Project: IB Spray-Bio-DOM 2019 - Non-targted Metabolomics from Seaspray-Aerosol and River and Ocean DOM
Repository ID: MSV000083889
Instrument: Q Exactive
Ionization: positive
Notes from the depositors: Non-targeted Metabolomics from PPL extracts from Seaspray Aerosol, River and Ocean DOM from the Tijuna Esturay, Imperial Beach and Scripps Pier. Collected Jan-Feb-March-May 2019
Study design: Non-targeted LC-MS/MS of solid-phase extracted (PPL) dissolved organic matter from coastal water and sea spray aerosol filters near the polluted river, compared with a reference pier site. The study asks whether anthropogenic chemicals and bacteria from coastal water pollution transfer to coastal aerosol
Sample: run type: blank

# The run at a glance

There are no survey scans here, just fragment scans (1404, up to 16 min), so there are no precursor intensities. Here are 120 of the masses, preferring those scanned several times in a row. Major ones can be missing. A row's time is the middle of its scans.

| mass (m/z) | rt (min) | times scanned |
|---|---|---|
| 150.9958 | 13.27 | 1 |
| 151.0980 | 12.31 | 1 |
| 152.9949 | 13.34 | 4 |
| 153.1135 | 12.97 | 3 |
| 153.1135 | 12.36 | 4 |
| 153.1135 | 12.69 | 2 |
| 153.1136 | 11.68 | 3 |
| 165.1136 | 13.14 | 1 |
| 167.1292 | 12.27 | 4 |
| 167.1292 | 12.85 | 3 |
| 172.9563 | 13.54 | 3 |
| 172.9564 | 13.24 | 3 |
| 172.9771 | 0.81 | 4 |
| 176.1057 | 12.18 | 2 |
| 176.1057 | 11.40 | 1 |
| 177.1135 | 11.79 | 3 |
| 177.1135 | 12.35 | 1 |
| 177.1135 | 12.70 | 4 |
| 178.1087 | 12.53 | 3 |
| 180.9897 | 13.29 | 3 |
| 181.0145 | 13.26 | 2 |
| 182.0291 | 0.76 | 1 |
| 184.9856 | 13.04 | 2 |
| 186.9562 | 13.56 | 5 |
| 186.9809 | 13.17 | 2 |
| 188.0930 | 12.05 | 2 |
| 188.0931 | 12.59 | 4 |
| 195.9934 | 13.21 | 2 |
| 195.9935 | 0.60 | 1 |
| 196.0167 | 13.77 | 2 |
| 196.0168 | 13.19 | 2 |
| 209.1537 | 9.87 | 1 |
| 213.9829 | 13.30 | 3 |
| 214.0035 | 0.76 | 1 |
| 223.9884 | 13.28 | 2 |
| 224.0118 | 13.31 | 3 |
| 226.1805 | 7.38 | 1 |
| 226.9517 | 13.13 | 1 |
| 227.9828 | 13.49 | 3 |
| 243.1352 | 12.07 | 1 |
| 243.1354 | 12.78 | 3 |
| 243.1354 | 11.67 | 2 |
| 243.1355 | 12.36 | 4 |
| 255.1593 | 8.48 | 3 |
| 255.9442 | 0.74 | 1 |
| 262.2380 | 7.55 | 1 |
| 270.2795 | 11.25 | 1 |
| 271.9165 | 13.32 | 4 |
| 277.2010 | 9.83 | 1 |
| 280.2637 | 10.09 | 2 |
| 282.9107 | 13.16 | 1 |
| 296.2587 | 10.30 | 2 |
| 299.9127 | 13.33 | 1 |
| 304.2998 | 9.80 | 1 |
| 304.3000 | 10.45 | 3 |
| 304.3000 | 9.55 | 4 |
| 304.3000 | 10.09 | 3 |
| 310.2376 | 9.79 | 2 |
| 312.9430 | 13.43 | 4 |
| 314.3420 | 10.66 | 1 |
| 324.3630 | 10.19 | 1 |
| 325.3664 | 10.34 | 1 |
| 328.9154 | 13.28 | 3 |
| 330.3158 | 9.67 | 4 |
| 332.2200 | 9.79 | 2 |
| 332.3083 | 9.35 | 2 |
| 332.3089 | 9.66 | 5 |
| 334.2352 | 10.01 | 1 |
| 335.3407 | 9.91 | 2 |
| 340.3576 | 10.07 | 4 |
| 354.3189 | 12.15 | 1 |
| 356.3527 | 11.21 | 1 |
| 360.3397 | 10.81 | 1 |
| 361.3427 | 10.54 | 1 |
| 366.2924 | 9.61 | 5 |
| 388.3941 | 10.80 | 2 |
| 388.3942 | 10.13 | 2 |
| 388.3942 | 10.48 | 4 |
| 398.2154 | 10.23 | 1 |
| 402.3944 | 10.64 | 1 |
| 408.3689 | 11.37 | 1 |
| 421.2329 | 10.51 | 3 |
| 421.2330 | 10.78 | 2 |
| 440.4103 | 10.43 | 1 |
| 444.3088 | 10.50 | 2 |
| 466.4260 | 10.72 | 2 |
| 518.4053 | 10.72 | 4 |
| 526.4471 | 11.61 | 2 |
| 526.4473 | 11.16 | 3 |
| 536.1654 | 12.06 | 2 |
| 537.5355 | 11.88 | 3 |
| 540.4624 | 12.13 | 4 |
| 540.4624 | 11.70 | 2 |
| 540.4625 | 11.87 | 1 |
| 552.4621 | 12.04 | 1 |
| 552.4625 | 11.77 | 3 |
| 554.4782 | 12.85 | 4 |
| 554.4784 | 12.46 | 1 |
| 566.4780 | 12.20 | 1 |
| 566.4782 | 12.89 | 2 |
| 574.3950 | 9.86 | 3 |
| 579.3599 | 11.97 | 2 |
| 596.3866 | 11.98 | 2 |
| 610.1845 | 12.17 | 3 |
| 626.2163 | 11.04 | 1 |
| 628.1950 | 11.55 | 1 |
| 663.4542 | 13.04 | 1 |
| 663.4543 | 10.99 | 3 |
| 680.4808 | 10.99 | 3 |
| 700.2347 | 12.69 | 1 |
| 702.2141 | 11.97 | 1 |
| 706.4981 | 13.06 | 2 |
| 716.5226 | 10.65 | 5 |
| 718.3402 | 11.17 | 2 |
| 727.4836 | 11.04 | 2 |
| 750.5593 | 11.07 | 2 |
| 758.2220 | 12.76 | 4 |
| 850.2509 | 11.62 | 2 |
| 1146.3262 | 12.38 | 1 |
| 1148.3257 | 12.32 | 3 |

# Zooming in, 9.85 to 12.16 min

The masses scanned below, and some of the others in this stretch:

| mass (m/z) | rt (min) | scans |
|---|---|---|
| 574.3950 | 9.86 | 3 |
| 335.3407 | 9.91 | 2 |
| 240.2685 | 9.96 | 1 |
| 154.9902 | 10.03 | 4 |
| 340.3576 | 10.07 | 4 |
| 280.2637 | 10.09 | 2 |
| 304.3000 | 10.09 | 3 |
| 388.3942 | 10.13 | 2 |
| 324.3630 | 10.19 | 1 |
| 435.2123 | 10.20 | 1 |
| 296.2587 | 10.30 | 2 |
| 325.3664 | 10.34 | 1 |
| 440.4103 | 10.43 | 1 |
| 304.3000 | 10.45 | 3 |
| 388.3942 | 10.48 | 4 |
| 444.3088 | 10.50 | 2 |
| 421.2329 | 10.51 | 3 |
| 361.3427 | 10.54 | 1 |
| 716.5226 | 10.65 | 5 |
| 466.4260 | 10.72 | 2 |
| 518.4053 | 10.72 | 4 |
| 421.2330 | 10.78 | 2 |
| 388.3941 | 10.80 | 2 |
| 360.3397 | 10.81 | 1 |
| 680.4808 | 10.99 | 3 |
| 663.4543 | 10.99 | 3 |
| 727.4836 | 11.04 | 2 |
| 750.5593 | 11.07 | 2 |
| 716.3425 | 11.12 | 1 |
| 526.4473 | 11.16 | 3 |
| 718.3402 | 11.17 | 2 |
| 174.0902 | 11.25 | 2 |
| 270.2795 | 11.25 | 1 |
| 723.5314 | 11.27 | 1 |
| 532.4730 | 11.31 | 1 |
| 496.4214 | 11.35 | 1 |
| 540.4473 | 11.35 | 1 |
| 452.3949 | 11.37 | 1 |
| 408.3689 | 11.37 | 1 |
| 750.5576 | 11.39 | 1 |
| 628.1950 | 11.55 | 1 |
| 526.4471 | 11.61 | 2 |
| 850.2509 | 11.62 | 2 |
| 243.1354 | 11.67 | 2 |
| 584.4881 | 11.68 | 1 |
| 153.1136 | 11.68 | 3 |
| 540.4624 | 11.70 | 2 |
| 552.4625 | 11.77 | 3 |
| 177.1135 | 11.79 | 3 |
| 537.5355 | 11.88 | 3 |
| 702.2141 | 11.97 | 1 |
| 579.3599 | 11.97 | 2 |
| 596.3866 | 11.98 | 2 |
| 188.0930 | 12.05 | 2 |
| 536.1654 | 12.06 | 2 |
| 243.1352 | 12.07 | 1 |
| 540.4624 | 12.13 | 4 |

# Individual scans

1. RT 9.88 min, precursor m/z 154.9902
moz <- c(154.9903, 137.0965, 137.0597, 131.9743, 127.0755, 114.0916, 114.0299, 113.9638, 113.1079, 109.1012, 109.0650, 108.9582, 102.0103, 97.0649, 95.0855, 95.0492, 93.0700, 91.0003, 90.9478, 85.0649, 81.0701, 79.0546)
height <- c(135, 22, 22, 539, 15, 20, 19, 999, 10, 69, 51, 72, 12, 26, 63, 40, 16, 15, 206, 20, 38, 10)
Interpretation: Reads as iron adduct ion (FeC4H7N2O+). Confidence 0.92.

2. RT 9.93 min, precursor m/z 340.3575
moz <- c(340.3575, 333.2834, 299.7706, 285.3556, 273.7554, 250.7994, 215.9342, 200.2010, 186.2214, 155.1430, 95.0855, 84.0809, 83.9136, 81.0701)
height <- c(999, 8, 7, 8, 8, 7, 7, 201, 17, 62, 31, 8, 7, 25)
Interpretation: Likely formula C22H46NO ([M]+, ion C22H46NO+). Confidence 0.86.
Possible structures (probability):
- CCCCCCCCCC[N+](C)(C)CCCCCCCCC(C)=O as [M]+ (in silico) (20%)
- N-decyldodecanamide, CCCCCCCCCCCC(=O)NCCCCCCCCCC as [M+H]+ (8%)
- other (72%)
Assigned peaks:
- 340.3575: C22H46NO+ (precursor)
- 200.2010: C12H26NO+
- 186.2214: C12H28N+
- 155.1430: C10H19O+
- 95.0855: C7H11+
- 81.0701: C6H9+

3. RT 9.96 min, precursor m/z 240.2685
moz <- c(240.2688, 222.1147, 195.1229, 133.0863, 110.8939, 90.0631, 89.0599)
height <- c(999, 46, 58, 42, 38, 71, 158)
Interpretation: Formula: undetermined. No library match.

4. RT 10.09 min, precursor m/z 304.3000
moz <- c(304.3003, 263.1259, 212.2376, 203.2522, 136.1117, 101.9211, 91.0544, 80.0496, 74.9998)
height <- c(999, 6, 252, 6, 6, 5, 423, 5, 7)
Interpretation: Ion formula C21H38N+; adduct and structure open. Confidence 1.00. Class: Benzene and substituted derivatives.
Assigned peaks:
- 304.3003: C21H38N+ (precursor)
- 212.2376: C14H30N+ loss of C7H8
- 91.0544: C7H7+

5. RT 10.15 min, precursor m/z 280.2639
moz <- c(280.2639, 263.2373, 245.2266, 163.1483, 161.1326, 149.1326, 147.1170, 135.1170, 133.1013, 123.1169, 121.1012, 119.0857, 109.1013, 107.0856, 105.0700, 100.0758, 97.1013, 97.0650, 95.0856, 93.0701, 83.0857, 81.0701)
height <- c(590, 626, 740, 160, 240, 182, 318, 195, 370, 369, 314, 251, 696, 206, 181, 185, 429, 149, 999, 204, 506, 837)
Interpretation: Probably FA 18:2 amide, C18H33NO, as [M+H]+. Confidence 0.79.
Assigned peaks:
- 280.2639: C18H34NO+ (precursor)
- 263.2373: C18H31O+ loss of NH3
- 245.2266: C18H29+ loss of H2O + NH3
- 163.1483: C12H19+
- 149.1326: C11H17+
- 147.1170: C11H15+
- 135.1170: C10H15+
- 133.1013: C10H13+
- 123.1169: C9H15+
- 121.1012: C9H13+
- 119.0857: C9H11+
- 109.1013: C8H13+
- 107.0856: C8H11+
- 105.0700: C8H9+
- 100.0758: C5H10NO+
- 97.1013: C7H13+
- 97.0650: C6H9O+
- 95.0856: C7H11+
- 93.0701: C7H9+
- 83.0857: C6H11+
- 81.0701: C6H9+

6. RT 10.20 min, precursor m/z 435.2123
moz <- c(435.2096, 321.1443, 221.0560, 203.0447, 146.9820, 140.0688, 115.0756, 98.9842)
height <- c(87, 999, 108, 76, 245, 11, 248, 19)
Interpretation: Likely formula C18H37O8P ([M+Na]+, ion C18H37NaO8P+). Confidence 0.98. Class: Organic phosphoric acids and derivatives.
Possible structures for C18H37O8P [M+Na]+ (probability):
- bis(2-butoxyethyl) 2-(4-oxobutoxy)ethyl phosphate, CCCCOCCOP(=O)(OCCOCCCC)OCCOCCCC=O (11%)
- CCCCOCCOP(=O)(OCCOCCCC)OCCOC(=O)CCC (in silico) (8%)
- CCCCOCCOP(=O)(OCCOCCCC)OCCOC(=O)C(C)C (in silico) (3%)
- other (78%)
Assigned peaks:
- 435.2096: C18H37NaO8P+ (precursor)
- 321.1443: C12H27NaO6P+
- 221.0560: C6H15NaO5P+
- 203.0447: C6H13NaO4P+
- 146.9820: C2H5NaO4P+
- 115.0756: C6H11O2+

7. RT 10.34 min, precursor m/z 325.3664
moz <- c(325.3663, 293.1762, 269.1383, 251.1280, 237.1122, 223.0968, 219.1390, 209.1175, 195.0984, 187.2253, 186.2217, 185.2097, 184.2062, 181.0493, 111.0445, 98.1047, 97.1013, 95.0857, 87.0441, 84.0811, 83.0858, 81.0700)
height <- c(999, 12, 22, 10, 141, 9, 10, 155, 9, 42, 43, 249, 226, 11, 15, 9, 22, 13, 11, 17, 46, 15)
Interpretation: By mass alone: 111.0445 C6H7O2+, 97.1013 C7H13+, 95.0857 C7H11+, 84.0811 C5H10N+, 83.0858 C6H11+, 81.0700 C6H9+. Formula: undetermined. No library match.

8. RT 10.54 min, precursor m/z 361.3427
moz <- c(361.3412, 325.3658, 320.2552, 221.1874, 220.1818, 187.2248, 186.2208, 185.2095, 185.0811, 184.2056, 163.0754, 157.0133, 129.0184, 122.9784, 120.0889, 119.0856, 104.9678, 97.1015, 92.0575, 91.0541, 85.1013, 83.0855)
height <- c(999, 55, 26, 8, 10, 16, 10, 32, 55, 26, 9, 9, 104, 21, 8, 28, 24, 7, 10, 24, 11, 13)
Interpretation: Losses from the precursor: HCl to 325.3658. By mass alone: 157.0133 C6H5O5+, 129.0184 C5H5O4+, 119.0856 C9H11+, 97.1015 C7H13+, 91.0541 C7H7+, 85.1013 C6H13+, 83.0855 C6H11+. Possible markers: 91.0541 (benzyl or tropylium). Formula: undetermined. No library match.

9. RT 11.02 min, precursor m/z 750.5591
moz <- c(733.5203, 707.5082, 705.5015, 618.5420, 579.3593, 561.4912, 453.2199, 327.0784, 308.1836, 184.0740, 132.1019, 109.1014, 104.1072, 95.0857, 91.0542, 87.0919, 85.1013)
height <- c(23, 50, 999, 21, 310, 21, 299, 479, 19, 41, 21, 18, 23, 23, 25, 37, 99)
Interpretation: Losses from the precursor: C2H7N to 705.5015. By mass alone: 85.1013 C6H13+. Formula: undetermined. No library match.

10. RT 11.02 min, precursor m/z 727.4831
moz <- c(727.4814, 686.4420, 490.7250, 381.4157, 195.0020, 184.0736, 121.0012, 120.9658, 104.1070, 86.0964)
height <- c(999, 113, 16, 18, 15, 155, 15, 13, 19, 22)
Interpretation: By mass alone: 104.1070 C5H14NO+, 86.0964 C5H12N+. Formula: undetermined. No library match.

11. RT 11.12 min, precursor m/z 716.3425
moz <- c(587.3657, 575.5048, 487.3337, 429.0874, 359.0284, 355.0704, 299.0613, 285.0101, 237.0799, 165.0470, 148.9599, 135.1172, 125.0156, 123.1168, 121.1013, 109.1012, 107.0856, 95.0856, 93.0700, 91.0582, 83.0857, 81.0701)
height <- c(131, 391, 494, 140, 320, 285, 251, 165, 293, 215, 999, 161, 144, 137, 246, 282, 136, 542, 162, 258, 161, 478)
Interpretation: By mass alone: 135.1172 C10H15+, 123.1168 C9H15+, 121.1013 C9H13+, 109.1012 C8H13+, 107.0856 C8H11+, 95.0856 C7H11+, 93.0700 C7H9+, 83.0857 C6H11+, 81.0701 C6H9+. Formula: undetermined. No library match.

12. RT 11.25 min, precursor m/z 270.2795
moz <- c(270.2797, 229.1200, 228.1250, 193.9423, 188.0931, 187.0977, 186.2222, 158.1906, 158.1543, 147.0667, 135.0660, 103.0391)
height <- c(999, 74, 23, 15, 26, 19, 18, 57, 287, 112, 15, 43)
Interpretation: Ion formula C17H36NO+; adduct and structure open. This scan alone may not settle the call. Confidence 0.98.
Possible structures for C17H35NO [M+H]+ (probability):
- N-octylnonanamide, CCCCCCCCNC(=O)CCCCCCCC (19%)
- other (81%)
Assigned peaks:
- 270.2797: C17H36NO+ (precursor)
- 186.2222: C12H28N+ loss of C5H8O
- 158.1906: C10H24N+
- 158.1543: C9H20NO+

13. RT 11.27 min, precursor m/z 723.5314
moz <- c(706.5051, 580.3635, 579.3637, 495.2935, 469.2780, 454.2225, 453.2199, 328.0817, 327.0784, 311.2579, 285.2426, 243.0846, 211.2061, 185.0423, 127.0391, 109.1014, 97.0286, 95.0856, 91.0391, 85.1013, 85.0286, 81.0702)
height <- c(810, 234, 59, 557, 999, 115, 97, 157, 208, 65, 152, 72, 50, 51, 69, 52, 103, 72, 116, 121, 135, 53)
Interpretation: Losses from the precursor: NH3 to 706.5051. By mass alone: 127.0391 C6H7O3+, 109.1014 C8H13+, 97.0286 C5H5O2+, 95.0856 C7H11+, 91.0391 C3H7O3+, 85.1013 C6H13+, 85.0286 C4H5O2+, 81.0702 C6H9+. Formula: undetermined. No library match.

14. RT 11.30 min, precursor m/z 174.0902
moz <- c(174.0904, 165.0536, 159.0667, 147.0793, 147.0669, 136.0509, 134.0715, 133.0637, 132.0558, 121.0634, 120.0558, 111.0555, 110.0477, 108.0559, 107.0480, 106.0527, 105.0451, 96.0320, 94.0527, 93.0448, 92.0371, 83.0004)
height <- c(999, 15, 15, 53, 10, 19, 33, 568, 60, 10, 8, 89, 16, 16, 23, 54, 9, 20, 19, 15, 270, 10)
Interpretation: By mass alone: 134.0715 C7H8N3+, 132.0558 C7H6N3+. Formula: undetermined. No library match.

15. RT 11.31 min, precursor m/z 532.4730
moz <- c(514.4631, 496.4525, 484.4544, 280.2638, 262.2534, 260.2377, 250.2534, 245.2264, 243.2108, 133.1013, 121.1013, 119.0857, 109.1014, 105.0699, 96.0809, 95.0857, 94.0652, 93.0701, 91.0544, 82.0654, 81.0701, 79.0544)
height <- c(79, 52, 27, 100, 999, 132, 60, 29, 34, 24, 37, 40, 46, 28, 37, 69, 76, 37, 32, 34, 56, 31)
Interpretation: Tentatively the lipid Cer 34:4;O2 (C34H61NO3, [M+H]+). Confidence 0.52.
Assigned peaks:
- 514.4631: C34H60NO2+ loss of H2O
- 496.4525: C34H58NO+ loss of 2 H2O
- 280.2638: C18H34NO+
- 262.2534: C18H32N+
- 260.2377: C18H30N+
- 250.2534: C17H32N+
- 109.1014: C8H13+
- 95.0857: C7H11+
- 94.0652: C6H8N+
- 81.0701: C6H9+

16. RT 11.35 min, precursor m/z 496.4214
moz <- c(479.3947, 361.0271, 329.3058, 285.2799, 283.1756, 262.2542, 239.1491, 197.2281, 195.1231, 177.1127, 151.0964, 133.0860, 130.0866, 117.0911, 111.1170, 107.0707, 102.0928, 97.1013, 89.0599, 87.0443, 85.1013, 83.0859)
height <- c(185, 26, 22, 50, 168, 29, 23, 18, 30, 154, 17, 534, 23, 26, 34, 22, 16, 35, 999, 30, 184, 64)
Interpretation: Tentatively 3,6,9,12,15,18-Hexaoxadotriacontan-1-ol, CCCCCCCCCCCCCCOCCOCCOCCOCCOCCOCCO or a related isomer (C26H54O7, [M+NH4]+). Confidence 0.52. Class: Organooxygen compounds.
Possible structures for C26H54O7 [M+NH4]+ (probability):
- 3,6,9,12,15,18-Hexaoxadotriacontan-1-ol, CCCCCCCCCCCCCCOCCOCCOCCOCCOCCOCCO (46%)
- other (54%)
Assigned peaks:
- 479.3947: C26H55O7+ loss of NH3
- 283.1756: C12H27O7+
- 85.1013: C6H13+
- 83.0859: C6H11+

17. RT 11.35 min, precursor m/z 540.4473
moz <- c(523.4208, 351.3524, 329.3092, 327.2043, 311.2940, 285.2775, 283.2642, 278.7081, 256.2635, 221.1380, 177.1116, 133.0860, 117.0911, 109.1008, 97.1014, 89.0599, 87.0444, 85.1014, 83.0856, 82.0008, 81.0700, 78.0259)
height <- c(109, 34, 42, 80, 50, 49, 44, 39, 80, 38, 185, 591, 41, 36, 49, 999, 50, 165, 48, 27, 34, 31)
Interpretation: Tentatively CCCCCCCCCCCCCCOCCOCCOCCOCCOCCOCCOCCO or a related isomer (C28H58O8, [M+NH4]+). Confidence 0.52. Class: Organooxygen compounds.
Possible structures for C28H58O8 [M+NH4]+ (probability):
- CCCCCCCCCCCCCCOCCOCCOCCOCCOCCOCCOCCO (49%)
- other (51%)
Assigned peaks:
- 523.4208: C28H59O8+ loss of NH3
- 283.2642: C18H35O2+
- 256.2635: C16H34NO+
- 117.0911: C6H13O2+
- 97.1014: C7H13+
- 87.0444: C4H7O2+
- 85.1014: C6H13+
- 83.0856: C6H11+

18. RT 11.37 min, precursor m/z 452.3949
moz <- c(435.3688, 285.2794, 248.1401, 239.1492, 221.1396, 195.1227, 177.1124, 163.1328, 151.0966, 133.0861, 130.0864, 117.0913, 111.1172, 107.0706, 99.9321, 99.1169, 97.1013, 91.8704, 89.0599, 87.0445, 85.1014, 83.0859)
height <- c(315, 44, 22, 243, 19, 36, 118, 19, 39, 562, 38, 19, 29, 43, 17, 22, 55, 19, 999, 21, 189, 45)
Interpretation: Tentatively CCCCCCCCCCCCCCOCCOCCOCCOCCOCCO or a related isomer (C24H50O6, [M+NH4]+). Confidence 0.52.
Possible structures for C24H50O6 [M+NH4]+ (probability):
- CCCCCCCCCCCCCCOCCOCCOCCOCCOCCO (42%)
- other (58%)
Assigned peaks:
- 435.3688: C24H51O6+ loss of NH3
- 239.1492: C10H23O6+
- 107.0706: C4H11O3+
- 97.1013: C7H13+
- 85.1014: C6H13+
- 83.0859: C6H11+

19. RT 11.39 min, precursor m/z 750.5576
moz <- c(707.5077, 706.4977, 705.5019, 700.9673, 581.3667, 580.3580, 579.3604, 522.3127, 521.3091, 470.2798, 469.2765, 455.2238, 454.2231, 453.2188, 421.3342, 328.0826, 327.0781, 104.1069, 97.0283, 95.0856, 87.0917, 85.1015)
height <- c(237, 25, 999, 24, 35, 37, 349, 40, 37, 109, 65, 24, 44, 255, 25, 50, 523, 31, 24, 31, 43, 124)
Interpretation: Losses from the precursor: C2H7N to 705.5019. By mass alone: 85.1015 C6H13+. Formula: undetermined. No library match.

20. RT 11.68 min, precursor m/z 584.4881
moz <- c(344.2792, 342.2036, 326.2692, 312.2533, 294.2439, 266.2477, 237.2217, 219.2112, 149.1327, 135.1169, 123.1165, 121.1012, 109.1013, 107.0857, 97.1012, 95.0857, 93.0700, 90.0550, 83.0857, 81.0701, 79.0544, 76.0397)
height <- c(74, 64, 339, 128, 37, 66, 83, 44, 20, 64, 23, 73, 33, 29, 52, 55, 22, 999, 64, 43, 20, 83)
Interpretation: Tentative composition C34H66NO6+. Confidence 0.87.
Assigned peaks:
- 344.2792: C19H38NO4+
- 326.2692: C19H36NO3+
- 312.2533: C18H34NO3+
- 266.2477: C17H32NO+
- 237.2217: C16H29O+
- 219.2112: C16H27+
- 135.1169: C10H15+
- 121.1012: C9H13+
- 97.1012: C7H13+
- 95.0857: C7H11+
- 90.0550: C3H8NO2+
- 83.0857: C6H11+
- 81.0701: C6H9+
- 76.0397: C2H6NO2+

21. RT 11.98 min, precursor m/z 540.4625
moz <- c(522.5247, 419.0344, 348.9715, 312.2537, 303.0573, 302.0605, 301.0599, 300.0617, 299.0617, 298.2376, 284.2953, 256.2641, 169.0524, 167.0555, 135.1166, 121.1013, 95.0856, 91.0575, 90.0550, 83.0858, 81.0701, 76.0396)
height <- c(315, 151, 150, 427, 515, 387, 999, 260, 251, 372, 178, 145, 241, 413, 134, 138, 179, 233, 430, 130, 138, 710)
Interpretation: Likely formula C32H61NO5 ([M+H]+, ion C32H62NO5+). Some main peaks are unassigned, so the spectrum may be mixed.

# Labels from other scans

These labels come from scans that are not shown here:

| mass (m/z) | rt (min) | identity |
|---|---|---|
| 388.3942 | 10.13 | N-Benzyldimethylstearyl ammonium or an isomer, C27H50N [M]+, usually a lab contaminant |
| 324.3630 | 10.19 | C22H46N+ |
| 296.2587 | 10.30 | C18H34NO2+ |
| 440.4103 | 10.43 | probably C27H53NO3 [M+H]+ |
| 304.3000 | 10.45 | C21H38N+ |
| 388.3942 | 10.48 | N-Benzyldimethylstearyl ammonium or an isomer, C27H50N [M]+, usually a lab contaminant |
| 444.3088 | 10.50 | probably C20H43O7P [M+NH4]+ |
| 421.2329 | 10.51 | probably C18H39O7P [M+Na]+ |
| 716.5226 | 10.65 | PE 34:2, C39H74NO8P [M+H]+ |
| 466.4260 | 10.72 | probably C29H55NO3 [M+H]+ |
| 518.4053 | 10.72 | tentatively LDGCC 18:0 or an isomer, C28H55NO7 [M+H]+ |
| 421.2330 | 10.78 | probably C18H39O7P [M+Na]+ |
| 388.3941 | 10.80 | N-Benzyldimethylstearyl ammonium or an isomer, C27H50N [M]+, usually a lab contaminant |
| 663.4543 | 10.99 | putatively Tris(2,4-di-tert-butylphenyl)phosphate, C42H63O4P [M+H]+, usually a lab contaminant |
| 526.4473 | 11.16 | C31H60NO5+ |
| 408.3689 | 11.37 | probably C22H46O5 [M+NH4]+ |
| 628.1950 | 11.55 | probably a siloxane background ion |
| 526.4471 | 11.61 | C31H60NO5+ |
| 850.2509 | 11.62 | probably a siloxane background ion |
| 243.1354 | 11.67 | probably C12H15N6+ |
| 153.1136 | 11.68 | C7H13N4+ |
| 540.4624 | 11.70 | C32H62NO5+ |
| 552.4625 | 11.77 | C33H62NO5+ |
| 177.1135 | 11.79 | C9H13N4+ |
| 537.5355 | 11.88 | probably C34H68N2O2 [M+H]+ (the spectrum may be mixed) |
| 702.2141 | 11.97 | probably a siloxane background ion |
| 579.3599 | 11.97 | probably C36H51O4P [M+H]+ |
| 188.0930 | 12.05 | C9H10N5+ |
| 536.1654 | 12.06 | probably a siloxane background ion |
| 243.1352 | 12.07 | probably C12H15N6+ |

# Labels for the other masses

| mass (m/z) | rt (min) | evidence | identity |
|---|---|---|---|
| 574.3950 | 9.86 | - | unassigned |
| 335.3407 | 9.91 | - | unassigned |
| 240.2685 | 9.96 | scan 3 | unassigned |
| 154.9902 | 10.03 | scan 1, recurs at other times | probably an iron adduct ion (perhaps background, or a peak's tail) |
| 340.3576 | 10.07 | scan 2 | probably C22H46NO [M]+ |
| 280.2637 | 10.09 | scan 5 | likely FA 18:2 amide, C18H33NO [M+H]+ |
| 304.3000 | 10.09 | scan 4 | C21H38N+ |
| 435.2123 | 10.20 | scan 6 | probably C18H37O8P [M+Na]+ |
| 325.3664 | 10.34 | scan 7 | unassigned |
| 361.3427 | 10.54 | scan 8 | unassigned |
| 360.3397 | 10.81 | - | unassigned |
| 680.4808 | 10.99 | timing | probably [M+NH4]+ of the molecule that gives 663.4543 (putatively Tris(2,4-di-tert-butylphenyl)phosphate), usually a lab contaminant |
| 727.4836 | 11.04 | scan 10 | unassigned |
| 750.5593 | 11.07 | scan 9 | unassigned |
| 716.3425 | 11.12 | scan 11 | unassigned |
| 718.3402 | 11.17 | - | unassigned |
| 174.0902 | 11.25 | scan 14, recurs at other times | unassigned (perhaps background, or a peak's tail) |
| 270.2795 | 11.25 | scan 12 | probably C17H36NO+ |
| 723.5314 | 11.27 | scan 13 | unassigned |
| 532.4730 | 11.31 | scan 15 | tentatively Cer 34:4;O2, C34H61NO3 [M+H]+ |
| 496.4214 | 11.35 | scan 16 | tentatively 3,6,9,12,15,18-Hexaoxadotriacontan-1-ol or an isomer, C26H54O7 [M+NH4]+, usually a lab contaminant |
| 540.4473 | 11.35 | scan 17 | tentatively CCCCCCCCCCCCCCOCCOCCOCCOCCOCCOCCOCCO or an isomer, C28H58O8 [M+NH4]+, usually a lab contaminant |
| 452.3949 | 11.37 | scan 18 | tentatively CCCCCCCCCCCCCCOCCOCCOCCOCCOCCO or an isomer, C24H50O6 [M+NH4]+, usually a lab contaminant |
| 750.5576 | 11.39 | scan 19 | unassigned |
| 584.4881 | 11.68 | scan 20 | tentatively C34H66NO6+ |
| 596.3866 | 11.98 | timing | probably [M+NH4]+ of the molecule that gives 579.3599 (C36H51O4P) |
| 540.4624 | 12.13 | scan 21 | probably C32H61NO5 [M+H]+ (the spectrum may be mixed) |

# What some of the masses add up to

- At 10.99 min, 2 masses probably come from one molecule, putatively Tris(2,4-di-tert-butylphenyl)phosphate (C42H63O4P), usually a lab contaminant: 663.4543 [M+H]+ and 680.4808 [M+NH4]+.
- At 11.97 min, 2 masses probably come from one molecule, C36H51O4P: 579.3599 [M+H]+ and 596.3866 [M+NH4]+.